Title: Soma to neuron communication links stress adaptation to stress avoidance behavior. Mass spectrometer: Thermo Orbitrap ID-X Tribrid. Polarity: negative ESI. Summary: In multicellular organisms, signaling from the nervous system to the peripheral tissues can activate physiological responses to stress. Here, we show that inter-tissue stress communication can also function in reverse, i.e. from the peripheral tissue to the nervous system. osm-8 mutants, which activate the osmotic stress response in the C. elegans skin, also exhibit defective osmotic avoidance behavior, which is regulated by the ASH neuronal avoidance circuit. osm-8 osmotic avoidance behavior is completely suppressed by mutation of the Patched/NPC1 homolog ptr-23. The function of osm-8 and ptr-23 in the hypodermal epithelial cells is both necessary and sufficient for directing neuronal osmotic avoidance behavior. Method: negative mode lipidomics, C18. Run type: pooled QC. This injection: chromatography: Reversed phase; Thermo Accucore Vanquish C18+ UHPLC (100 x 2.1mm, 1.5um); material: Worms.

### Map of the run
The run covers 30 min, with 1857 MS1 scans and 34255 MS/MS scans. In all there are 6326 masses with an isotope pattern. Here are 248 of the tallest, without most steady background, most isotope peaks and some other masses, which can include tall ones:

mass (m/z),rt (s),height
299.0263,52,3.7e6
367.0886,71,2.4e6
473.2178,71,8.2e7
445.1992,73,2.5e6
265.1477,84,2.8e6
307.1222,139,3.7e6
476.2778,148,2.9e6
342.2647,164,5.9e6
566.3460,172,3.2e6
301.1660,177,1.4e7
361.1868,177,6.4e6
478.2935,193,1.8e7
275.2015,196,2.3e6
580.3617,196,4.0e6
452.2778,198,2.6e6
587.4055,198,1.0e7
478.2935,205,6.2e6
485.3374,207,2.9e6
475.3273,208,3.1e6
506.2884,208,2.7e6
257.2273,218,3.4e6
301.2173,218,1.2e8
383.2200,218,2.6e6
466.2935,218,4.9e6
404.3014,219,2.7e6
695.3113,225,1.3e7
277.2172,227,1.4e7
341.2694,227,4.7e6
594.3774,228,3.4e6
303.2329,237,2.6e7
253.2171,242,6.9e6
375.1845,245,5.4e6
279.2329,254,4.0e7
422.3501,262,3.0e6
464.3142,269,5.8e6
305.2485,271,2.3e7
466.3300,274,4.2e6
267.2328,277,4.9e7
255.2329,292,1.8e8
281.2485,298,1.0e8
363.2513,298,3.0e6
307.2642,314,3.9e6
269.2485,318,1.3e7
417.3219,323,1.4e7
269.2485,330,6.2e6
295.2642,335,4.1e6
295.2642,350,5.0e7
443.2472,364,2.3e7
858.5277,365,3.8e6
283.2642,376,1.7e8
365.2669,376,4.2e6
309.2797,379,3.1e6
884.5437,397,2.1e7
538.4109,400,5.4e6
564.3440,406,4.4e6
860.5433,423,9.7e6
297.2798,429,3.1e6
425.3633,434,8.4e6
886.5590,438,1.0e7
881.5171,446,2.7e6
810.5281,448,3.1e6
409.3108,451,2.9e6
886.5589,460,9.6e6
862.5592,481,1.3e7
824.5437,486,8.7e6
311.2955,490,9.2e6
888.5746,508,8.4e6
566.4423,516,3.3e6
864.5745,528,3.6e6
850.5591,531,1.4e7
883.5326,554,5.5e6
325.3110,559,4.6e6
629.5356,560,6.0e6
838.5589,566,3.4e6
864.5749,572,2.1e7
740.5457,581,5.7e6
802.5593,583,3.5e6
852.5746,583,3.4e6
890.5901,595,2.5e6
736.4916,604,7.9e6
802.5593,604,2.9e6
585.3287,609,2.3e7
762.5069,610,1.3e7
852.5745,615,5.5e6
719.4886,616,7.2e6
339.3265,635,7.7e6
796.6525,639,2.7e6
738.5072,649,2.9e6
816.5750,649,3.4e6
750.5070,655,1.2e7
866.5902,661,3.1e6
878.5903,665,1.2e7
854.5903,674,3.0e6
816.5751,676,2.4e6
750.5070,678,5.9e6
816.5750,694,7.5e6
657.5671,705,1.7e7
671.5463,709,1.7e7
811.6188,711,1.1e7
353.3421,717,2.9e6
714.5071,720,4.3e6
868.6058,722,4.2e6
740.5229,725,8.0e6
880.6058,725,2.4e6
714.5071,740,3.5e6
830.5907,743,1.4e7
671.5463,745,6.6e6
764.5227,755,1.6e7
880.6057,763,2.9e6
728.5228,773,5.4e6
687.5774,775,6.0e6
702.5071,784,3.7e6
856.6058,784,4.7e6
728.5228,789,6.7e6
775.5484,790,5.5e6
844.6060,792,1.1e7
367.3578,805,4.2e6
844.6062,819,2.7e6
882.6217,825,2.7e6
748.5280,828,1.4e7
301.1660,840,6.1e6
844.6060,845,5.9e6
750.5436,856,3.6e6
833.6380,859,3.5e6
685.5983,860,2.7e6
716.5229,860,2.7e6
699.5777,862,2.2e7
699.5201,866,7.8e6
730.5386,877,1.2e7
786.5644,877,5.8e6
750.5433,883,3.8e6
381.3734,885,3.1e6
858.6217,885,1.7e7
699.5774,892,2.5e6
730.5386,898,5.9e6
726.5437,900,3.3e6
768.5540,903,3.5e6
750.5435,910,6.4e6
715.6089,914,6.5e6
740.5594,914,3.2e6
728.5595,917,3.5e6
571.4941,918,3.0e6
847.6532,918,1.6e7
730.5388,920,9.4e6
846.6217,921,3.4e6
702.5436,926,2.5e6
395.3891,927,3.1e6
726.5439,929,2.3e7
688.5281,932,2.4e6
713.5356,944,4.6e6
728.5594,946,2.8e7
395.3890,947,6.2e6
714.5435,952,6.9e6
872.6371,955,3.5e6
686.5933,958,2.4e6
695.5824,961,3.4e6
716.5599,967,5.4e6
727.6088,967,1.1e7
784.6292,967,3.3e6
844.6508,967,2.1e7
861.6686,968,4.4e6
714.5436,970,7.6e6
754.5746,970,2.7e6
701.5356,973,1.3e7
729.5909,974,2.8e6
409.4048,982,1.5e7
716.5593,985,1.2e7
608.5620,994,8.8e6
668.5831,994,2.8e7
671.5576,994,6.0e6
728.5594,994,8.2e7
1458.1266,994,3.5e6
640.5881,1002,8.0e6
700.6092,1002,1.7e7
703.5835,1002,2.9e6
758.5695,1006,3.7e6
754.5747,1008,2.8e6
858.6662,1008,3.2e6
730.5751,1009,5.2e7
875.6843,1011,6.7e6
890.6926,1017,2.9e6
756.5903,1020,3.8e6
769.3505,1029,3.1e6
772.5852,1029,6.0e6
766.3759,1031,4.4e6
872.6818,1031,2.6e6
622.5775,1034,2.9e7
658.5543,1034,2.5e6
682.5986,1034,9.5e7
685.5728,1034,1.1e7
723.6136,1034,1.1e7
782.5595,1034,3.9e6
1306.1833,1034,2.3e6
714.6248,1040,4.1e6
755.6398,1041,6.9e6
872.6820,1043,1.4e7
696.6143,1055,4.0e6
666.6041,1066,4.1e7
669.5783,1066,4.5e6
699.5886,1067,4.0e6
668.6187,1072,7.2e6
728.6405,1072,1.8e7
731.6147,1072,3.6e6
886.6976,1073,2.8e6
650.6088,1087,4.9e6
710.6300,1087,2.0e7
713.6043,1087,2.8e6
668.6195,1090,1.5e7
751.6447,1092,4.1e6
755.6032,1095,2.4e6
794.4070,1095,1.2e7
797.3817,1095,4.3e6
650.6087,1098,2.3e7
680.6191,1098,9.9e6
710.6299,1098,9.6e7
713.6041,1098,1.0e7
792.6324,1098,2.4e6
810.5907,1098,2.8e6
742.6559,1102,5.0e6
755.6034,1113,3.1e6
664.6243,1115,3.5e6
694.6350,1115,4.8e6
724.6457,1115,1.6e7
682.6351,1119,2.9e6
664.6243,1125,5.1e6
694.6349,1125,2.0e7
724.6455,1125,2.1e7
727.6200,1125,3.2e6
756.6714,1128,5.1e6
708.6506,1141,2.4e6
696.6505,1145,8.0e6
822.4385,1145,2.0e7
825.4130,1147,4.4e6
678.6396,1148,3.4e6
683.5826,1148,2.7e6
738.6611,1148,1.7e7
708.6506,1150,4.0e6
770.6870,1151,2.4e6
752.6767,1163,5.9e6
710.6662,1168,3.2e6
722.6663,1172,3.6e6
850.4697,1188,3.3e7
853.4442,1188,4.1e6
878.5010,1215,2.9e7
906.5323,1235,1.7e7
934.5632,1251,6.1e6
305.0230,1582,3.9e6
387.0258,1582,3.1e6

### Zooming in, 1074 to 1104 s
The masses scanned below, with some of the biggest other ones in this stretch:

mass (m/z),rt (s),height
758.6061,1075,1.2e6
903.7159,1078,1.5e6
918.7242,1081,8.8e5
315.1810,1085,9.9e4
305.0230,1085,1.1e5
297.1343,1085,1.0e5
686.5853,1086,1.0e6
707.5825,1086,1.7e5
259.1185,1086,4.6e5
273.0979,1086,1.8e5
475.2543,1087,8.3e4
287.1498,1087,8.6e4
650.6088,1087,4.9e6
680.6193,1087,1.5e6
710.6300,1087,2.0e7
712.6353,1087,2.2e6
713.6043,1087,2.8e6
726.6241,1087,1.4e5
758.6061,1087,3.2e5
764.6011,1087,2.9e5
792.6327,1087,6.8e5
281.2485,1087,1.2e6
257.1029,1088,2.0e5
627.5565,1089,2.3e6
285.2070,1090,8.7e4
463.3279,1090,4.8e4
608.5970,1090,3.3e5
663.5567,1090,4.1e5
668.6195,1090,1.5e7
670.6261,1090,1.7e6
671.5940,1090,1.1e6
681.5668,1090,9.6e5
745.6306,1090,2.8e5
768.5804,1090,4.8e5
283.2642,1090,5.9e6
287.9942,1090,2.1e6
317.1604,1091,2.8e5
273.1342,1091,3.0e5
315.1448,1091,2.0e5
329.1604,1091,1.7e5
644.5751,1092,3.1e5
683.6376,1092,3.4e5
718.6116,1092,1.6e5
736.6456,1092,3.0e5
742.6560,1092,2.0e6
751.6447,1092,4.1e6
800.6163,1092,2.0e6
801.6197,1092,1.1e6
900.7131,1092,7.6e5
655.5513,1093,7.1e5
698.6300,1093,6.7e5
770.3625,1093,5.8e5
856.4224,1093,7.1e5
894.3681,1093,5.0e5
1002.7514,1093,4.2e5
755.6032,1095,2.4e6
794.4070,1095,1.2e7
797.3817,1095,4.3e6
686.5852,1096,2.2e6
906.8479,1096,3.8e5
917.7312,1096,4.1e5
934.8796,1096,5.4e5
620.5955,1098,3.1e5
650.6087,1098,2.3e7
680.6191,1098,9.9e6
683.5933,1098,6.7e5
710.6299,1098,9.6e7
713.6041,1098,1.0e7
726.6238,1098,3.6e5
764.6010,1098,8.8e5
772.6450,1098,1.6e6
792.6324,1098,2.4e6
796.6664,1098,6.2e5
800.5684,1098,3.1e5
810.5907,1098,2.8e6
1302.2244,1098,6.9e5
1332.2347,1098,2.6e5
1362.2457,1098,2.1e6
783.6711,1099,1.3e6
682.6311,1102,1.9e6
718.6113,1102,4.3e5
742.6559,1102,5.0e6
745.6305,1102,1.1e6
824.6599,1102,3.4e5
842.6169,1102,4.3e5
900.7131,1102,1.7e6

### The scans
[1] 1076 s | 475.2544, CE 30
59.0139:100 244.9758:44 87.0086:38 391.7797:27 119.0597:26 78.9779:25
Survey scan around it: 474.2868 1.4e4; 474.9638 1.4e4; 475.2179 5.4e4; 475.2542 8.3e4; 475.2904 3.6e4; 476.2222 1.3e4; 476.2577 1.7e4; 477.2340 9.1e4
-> Ion formula C23H39O10-; adduct and structure open. This ion alone may not settle the call. Estimated probability 0.92.
Assigned peaks:
m/z 87.0086 C3H3O3-
m/z 59.0139 C2H3O2-

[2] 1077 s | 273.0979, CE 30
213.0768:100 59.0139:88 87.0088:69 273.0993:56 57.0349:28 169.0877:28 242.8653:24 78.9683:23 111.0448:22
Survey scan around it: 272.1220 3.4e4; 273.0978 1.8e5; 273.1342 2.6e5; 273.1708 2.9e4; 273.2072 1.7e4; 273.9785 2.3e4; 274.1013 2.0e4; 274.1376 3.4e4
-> Ion formula C12H17O7-; adduct and structure open. Estimated probability 0.99.
Assigned peaks:
m/z 273.0993 precursor
m/z 213.0768 C10H13O5-
m/z 169.0877 C9H13O3-
m/z 111.0448 C6H7O2-
m/z 87.0088 C3H3O3-
m/z 59.0139 C2H3O2-
m/z 57.0349 C3H5O-

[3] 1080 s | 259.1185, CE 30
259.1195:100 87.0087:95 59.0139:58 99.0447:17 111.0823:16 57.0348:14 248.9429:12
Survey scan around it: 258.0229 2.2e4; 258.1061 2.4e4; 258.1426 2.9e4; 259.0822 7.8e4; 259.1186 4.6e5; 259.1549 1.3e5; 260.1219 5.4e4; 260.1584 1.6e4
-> Ion formula C12H19O6-; adduct and structure open. Estimated probability 1.00.
Assigned peaks:
m/z 259.1195 precursor
m/z 111.0823 C7H11O-
m/z 99.0447 C5H7O2-
m/z 87.0087 C3H3O3-
m/z 59.0139 C2H3O2-
m/z 57.0348 C3H5O-

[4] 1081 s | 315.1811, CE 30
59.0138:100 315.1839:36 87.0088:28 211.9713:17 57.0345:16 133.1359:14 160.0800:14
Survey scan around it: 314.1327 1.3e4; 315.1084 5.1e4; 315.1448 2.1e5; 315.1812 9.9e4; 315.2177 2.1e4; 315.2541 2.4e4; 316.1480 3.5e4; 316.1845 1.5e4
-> Ion formula C16H27O6-; adduct and structure open. Estimated probability 0.99.
Assigned peaks:
m/z 315.1839 precursor
m/z 87.0088 C3H3O3-
m/z 59.0138 C2H3O2-
m/z 57.0345 C3H5O-

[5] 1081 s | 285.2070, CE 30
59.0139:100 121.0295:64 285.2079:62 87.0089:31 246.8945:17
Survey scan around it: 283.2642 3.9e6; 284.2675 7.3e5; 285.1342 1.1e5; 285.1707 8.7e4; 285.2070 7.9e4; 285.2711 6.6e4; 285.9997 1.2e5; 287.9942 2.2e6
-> Ion formula C16H29O4-; adduct and structure open. Estimated probability 1.00.
Assigned peaks:
m/z 285.2079 precursor
m/z 121.0295 C7H5O2-
m/z 87.0089 C3H3O3-
m/z 59.0139 C2H3O2-

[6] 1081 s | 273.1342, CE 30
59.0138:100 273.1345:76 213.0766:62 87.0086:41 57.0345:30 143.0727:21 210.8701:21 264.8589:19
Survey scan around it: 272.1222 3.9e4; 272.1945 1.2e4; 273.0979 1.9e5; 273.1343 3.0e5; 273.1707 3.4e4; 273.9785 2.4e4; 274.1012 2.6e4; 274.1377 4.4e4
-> Ion formula C13H21O6-; adduct and structure open. Estimated probability 1.00.
Assigned peaks:
m/z 273.1345 precursor
m/z 213.0766 C10H13O5-
m/z 87.0086 C3H3O3-
m/z 59.0138 C2H3O2-
m/z 57.0345 C3H5O-

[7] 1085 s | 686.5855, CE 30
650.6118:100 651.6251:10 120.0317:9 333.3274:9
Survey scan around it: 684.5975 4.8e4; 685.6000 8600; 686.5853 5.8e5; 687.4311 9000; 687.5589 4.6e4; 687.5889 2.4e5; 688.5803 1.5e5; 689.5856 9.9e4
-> Likely inorganic or metal-containing ion. Estimated probability 0.65.

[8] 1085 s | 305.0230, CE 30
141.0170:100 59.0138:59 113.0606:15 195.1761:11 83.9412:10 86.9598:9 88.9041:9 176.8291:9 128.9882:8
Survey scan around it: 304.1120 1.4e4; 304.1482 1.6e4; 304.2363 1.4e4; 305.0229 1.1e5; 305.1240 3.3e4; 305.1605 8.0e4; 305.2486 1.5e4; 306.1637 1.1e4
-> Probably not a sample metabolite as such: salt cluster ion, C8H12O8Na3-. Estimated probability 0.97. The spectrum may be mixed.

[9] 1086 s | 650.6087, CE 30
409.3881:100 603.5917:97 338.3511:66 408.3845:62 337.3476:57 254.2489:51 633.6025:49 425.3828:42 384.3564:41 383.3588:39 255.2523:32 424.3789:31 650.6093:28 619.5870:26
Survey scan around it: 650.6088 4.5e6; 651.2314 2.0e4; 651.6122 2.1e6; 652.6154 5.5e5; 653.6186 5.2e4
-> Ion formula C41H80NO4-; adduct and structure open.

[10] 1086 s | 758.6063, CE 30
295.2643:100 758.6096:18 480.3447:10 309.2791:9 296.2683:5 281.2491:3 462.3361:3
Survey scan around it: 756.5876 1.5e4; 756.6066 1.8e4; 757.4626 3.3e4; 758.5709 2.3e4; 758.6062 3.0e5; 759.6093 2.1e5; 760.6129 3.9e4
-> Probably PE O-38:1, C43H86NO7P, as [M-H]-. Estimated probability 0.73.
Assigned peaks:
m/z 758.6096 precursor
m/z 480.3447 C24H51NO6P-
m/z 309.2791 C20H37O2-
m/z 295.2643 C19H35O2-

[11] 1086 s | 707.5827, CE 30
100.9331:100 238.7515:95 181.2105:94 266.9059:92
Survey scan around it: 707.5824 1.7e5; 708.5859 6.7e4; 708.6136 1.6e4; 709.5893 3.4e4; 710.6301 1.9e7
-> Best ion formula, uncertain: C43H79O7-. A better scan would help confirm this. Some main peaks are unassigned, so the spectrum may be mixed.

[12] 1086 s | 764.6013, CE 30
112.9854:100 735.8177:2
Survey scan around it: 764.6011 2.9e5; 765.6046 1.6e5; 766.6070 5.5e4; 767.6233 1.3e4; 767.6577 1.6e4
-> Appears at about the same time as scan 9, and together they fit one molecule, C41H81NO4, as [M-H]- there and [M+CF3COO]- here. Probably Cer 41:1;O3, C41H81NO4, as [M+CF3COO]-. This ion alone may not settle the call. Estimated probability 0.89.
Assigned peaks:
m/z 112.9854 C2F3O2-

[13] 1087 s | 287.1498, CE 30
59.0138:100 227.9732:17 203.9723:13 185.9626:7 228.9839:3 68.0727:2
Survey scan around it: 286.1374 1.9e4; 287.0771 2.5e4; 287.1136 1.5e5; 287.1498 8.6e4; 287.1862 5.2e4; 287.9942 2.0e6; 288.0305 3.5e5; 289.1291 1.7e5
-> Best ion formula, uncertain: C14H23O6-. Estimated probability 0.57. The spectrum may be mixed.
Assigned peaks:
m/z 59.0138 C2H3O2-

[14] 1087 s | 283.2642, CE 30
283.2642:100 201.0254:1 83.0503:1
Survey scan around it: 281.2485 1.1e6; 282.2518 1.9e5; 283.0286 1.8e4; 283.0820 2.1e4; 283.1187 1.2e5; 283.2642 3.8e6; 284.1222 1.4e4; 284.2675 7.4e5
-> Best ion formula, uncertain: C18H35O2-. A better scan would help confirm this.

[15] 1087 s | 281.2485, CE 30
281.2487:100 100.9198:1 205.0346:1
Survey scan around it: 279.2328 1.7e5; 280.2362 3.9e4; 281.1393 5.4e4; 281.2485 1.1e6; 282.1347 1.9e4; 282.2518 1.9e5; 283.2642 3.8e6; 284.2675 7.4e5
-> Best ion formula, uncertain: C18H33O2-. A better scan would help confirm this.

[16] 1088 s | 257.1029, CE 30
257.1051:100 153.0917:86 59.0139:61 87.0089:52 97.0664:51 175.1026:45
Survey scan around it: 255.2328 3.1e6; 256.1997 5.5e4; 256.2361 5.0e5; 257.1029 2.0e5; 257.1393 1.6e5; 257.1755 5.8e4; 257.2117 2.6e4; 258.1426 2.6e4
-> Ion C12H17O6-, likely [M-H]- of C12H18O6; structure open. Estimated probability 0.71. The spectrum may be mixed.
Assigned peaks:
m/z 257.1051 precursor
m/z 153.0917 C9H13O2-
m/z 97.0664 C6H9O-
m/z 87.0089 C3H3O3-
m/z 59.0139 C2H3O2-

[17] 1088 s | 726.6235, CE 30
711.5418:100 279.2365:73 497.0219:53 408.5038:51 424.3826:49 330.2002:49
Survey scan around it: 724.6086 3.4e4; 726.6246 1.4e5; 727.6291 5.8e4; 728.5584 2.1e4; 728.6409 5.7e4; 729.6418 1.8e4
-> Best ion formula, uncertain: C43H84NO7-. A better scan would help confirm this. Some main peaks are unassigned, so the spectrum may be mixed.

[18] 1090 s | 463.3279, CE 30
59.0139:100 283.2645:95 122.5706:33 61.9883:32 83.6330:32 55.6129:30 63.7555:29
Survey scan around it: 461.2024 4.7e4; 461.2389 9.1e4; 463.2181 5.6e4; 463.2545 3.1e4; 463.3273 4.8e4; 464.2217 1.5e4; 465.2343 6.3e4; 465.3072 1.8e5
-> Ion formula C24H47O8-; adduct and structure open. This ion alone may not settle the call. Estimated probability 0.92. The spectrum may be mixed.
Assigned peaks:
m/z 283.2645 C18H35O2-
m/z 59.0139 C2H3O2-

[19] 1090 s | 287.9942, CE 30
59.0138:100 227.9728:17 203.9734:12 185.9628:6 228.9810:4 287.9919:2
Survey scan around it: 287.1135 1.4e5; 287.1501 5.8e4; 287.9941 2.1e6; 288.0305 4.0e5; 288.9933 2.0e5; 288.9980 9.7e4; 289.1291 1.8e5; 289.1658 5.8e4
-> Neutral losses: C2H4O2 to 227.9728. Formula candidates: C8H8N3O5P2- 0.63; C6H11NO8PS- 0.10. Top candidate: [M-H]- of C8H9N3O5P2. Assuming C8H8N3O5P2-: fragment formulas: 227.9728 C6H4N3O3P2-, 203.9734 C4H4N3O3P2-, 59.0138 C2H3O2-.

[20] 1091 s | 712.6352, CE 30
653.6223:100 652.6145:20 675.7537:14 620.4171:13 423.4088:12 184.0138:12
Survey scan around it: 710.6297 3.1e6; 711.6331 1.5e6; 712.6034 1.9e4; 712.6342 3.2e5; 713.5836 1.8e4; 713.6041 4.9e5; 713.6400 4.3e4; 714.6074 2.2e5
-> Neutral losses: C2H4O2 to 652.6145. Formula candidates: C45H82N3O3- 0.35.

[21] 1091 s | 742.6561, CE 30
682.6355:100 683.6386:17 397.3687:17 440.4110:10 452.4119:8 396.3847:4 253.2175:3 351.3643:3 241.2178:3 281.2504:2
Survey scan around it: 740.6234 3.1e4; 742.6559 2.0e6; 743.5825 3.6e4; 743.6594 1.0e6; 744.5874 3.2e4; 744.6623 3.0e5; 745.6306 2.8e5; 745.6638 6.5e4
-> Lipid Cer 42:0;O4 (C42H85NO5, [M+CH3COO]-); chains and positions are not fixed. Estimated probability 0.99.
Assigned peaks:
m/z 682.6355 C42H84NO5-
m/z 452.4119 C28H54NO3-
m/z 440.4110 C27H54NO3-
m/z 397.3687 C25H49O3-

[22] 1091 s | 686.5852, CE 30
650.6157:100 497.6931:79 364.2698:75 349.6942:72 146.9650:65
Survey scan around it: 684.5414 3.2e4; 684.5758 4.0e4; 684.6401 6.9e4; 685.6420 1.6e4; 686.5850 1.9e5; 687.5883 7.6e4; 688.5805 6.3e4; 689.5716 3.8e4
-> Elutes with scan 12, and together they fit one molecule, C41H81NO4, as [M+CF3COO]- there and [M+Cl]- here. Without that clue: Likely inorganic or metal-containing ion. Estimated probability 0.65.

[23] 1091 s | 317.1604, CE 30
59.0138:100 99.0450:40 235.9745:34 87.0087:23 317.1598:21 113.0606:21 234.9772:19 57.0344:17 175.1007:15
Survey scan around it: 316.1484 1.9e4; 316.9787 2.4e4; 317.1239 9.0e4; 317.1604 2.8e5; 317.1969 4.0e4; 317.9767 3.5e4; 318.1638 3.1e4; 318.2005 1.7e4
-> Best ion formula, uncertain: C15H25O7-. Estimated probability 0.84.
Assigned peaks:
m/z 317.1598 precursor
m/z 113.0606 C6H9O2-
m/z 99.0450 C5H7O2-
m/z 87.0087 C3H3O3-
m/z 59.0138 C2H3O2-
m/z 57.0344 C3H5O-

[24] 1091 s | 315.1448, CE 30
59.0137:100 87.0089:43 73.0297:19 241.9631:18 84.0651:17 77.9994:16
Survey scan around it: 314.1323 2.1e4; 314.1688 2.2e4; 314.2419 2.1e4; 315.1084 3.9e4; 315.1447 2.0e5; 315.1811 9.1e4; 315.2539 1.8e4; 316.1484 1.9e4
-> Best ion formula, uncertain: C15H23O7-. Estimated probability 0.86.
Assigned peaks:
m/z 87.0089 C3H3O3-
m/z 73.0297 C3H5O2-
m/z 59.0137 C2H3O2-

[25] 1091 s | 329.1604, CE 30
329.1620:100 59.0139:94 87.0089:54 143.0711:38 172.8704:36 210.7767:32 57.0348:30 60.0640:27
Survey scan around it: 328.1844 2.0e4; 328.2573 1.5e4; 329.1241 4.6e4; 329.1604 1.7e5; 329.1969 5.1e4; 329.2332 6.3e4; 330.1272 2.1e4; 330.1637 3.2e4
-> Best ion formula, uncertain: C16H25O7-. Estimated probability 0.69.
Assigned peaks:
m/z 329.1620 precursor
m/z 143.0711 C7H11O3-
m/z 87.0089 C3H3O3-
m/z 59.0139 C2H3O2-
m/z 57.0348 C3H5O-

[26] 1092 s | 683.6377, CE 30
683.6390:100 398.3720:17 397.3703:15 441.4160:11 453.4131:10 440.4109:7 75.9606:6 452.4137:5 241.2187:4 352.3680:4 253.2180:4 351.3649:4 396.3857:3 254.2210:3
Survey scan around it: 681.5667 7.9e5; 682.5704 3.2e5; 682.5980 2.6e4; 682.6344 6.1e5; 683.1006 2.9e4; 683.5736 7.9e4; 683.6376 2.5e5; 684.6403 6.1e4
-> Ion formula C42H84NO5-; adduct and structure open. The selected precursor is its M+1 isotope peak.

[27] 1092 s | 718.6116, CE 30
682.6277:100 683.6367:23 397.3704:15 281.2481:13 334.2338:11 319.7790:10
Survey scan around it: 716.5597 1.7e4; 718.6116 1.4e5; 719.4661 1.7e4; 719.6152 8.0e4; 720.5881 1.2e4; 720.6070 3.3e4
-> Elutes with scan 21, and the two masses fit one molecule, C42H85NO5, as [M+CH3COO]- there and [M+Cl]- here. That would make the ion C42H85ClNO5-.

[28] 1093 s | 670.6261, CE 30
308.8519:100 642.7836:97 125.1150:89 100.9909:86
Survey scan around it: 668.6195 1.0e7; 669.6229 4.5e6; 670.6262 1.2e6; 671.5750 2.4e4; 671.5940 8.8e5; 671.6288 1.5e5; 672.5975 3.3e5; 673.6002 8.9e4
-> Best ion formula, uncertain: C41H82NO5-. The selected precursor is its M+2 isotope peak.

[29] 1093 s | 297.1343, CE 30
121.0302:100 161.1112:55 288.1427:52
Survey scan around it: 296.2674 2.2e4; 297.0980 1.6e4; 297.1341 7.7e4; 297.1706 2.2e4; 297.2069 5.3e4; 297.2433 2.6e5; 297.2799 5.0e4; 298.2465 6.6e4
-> Ion formula C15H21O6-; adduct and structure open. A better scan would help confirm this. The spectrum may be mixed.

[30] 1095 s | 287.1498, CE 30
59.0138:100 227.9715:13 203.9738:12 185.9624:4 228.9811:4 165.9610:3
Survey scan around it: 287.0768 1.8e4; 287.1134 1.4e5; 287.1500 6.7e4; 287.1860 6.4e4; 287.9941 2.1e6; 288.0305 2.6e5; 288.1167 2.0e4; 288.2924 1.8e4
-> Best ion formula, uncertain: C14H23O6-. Estimated probability 0.57. The spectrum may be mixed.
Assigned peaks:
m/z 59.0138 C2H3O2-

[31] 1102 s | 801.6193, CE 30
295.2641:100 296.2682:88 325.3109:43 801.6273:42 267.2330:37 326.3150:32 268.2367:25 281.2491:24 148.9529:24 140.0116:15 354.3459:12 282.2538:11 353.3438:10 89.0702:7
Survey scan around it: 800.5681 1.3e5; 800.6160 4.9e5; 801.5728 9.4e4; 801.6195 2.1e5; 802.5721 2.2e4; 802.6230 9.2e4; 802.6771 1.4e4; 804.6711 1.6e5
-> Lipid PE 40:1 (C45H88NO8P, [M-H]-); chains and positions are not fixed. The selected precursor is its M+1 isotope peak. Estimated probability 0.93.

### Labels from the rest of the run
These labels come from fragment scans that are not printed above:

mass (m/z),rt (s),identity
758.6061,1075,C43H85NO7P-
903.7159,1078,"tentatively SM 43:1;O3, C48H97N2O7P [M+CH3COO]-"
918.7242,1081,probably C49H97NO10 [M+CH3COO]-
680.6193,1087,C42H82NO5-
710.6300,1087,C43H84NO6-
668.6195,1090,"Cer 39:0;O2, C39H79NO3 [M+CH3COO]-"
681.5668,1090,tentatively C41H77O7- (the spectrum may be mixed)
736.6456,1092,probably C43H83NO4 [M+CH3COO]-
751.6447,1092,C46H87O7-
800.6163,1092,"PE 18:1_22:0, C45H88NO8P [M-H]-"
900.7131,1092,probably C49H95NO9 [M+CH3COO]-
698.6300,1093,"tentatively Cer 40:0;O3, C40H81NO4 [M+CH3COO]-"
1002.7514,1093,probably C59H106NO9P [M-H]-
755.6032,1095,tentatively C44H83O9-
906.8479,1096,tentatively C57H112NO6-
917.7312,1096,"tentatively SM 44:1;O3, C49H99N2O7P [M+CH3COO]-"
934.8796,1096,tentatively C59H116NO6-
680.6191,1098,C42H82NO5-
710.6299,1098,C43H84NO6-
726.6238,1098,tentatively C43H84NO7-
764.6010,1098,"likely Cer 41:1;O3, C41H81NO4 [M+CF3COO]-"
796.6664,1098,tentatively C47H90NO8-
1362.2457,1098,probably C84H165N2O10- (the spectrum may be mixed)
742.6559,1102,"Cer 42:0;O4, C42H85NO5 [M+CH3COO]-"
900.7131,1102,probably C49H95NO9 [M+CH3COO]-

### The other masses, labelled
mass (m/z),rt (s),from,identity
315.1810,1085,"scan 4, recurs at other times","C16H27O6- (perhaps background, or a peak's tail)"
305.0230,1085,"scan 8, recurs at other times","probably a salt cluster ion (perhaps background, or a peak's tail)"
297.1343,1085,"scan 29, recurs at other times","probably C15H21O6- (the spectrum may be mixed) (perhaps background, or a peak's tail)"
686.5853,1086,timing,probably [M+Cl]- of the molecule that gives 764.6011 (likely Cer 41:1;O3)
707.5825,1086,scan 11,tentatively C43H79O7- (the spectrum may be mixed)
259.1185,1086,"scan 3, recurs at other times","C12H19O6- (perhaps background, or a peak's tail)"
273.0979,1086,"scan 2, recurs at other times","C12H17O7- (perhaps background, or a peak's tail)"
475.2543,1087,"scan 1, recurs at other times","probably C23H39O10- (perhaps background, or a peak's tail)"
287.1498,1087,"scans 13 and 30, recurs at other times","tentatively C14H23O6- (the spectrum may be mixed) (perhaps background, or a peak's tail)"
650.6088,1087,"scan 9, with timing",probably [M-H]- of the molecule that gives 764.6011 (likely Cer 41:1;O3)
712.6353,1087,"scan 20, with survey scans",probably an isotope peak of 710.6300
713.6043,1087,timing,probably [M+NO3]- of the molecule that gives 764.6011 (likely Cer 41:1;O3)
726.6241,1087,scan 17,tentatively C43H84NO7- (the spectrum may be mixed)
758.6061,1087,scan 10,"likely PE O-38:1, C43H86NO7P [M-H]-"
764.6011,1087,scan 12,"likely Cer 41:1;O3, C41H81NO4 [M+CF3COO]-"
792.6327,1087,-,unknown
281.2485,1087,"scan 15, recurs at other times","tentatively C18H33O2- (perhaps background, or a peak's tail)"
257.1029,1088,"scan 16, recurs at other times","probably C12H18O6 [M-H]- (the spectrum may be mixed) (perhaps background, or a peak's tail)"
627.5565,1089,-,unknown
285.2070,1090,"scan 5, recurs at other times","C16H29O4- (perhaps background, or a peak's tail)"
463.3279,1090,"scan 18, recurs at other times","probably C24H47O8- (the spectrum may be mixed) (perhaps background, or a peak's tail)"
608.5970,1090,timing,probably [M-H]- of the molecule that gives 668.6195 (Cer 39:0;O2)
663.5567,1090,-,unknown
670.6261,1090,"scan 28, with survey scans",probably an isotope peak of 668.6195
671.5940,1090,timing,probably [M+NO3]- of the molecule that gives 668.6195 (Cer 39:0;O2)
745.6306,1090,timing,probably [M+NO3]- of the molecule that gives 742.6560 (Cer 42:0;O4)
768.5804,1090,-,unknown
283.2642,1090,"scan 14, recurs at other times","tentatively C18H35O2- (perhaps background, or a peak's tail)"
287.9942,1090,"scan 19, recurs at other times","unknown (perhaps background, or a peak's tail)"
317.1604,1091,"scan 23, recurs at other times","tentatively C15H25O7- (perhaps background, or a peak's tail)"
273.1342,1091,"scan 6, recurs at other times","C13H21O6- (perhaps background, or a peak's tail)"
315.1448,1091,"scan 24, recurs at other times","tentatively C15H23O7- (perhaps background, or a peak's tail)"
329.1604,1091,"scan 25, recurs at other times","tentatively C16H25O7- (perhaps background, or a peak's tail)"
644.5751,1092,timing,probably [M+Cl]- of the molecule that gives 668.6195 (Cer 39:0;O2)
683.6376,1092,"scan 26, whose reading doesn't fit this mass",unknown
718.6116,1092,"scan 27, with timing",probably [M+Cl]- of the molecule that gives 742.6560 (Cer 42:0;O4)
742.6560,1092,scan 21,"Cer 42:0;O4, C42H85NO5 [M+CH3COO]-"
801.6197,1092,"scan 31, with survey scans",probably an isotope peak of 800.6163
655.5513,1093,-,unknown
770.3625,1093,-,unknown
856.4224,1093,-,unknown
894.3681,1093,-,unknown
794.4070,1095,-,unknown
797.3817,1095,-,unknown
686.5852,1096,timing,probably [M+Cl]- of the molecule that gives 764.6010 (likely Cer 41:1;O3)
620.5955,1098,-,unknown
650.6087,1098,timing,probably [M-H]- of the molecule that gives 764.6010 (likely Cer 41:1;O3)
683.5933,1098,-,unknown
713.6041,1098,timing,probably [M+NO3]- of the molecule that gives 764.6010 (likely Cer 41:1;O3)
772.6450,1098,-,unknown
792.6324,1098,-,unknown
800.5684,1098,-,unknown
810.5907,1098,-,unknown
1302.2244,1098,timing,probably [2M-H]- of the molecule that gives 764.6010 (likely Cer 41:1;O3)
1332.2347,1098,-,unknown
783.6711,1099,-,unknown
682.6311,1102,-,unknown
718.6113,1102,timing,probably [M+Cl]- of the molecule that gives 742.6559 (Cer 42:0;O4)
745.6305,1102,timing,probably [M+NO3]- of the molecule that gives 742.6559 (Cer 42:0;O4)
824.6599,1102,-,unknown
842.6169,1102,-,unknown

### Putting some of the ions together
- At 1087 s, 4 masses probably come from one molecule, likely Cer 41:1;O3 (C41H81NO4): 764.6011 [M+CF3COO]-, 650.6088 [M-H]-, 686.5853 [M+Cl]- and 713.6043 [M+NO3]-.
- At 1090 s, 4 masses probably come from one molecule, Cer 39:0;O2 (C39H79NO3): 668.6195 [M+CH3COO]-, 608.5970 [M-H]-, 644.5751 [M+Cl]- and 671.5940 [M+NO3]-.
- At 1092 s, 3 masses probably come from one molecule, Cer 42:0;O4 (C42H85NO5): 742.6560 [M+CH3COO]-, 718.6116 [M+Cl]- and 745.6306 [M+NO3]-.
- At 1098 s, 5 masses probably come from one molecule, likely Cer 41:1;O3 (C41H81NO4): 764.6010 [M+CF3COO]-, 650.6087 [M-H]-, 686.5852 [M+Cl]-, 713.6041 [M+NO3]- and 1302.2244 [2M-H]-.
- At 1102 s, 3 masses probably come from one molecule, Cer 42:0;O4 (C42H85NO5): 742.6559 [M+CH3COO]-, 718.6113 [M+Cl]- and 745.6305 [M+NO3]-.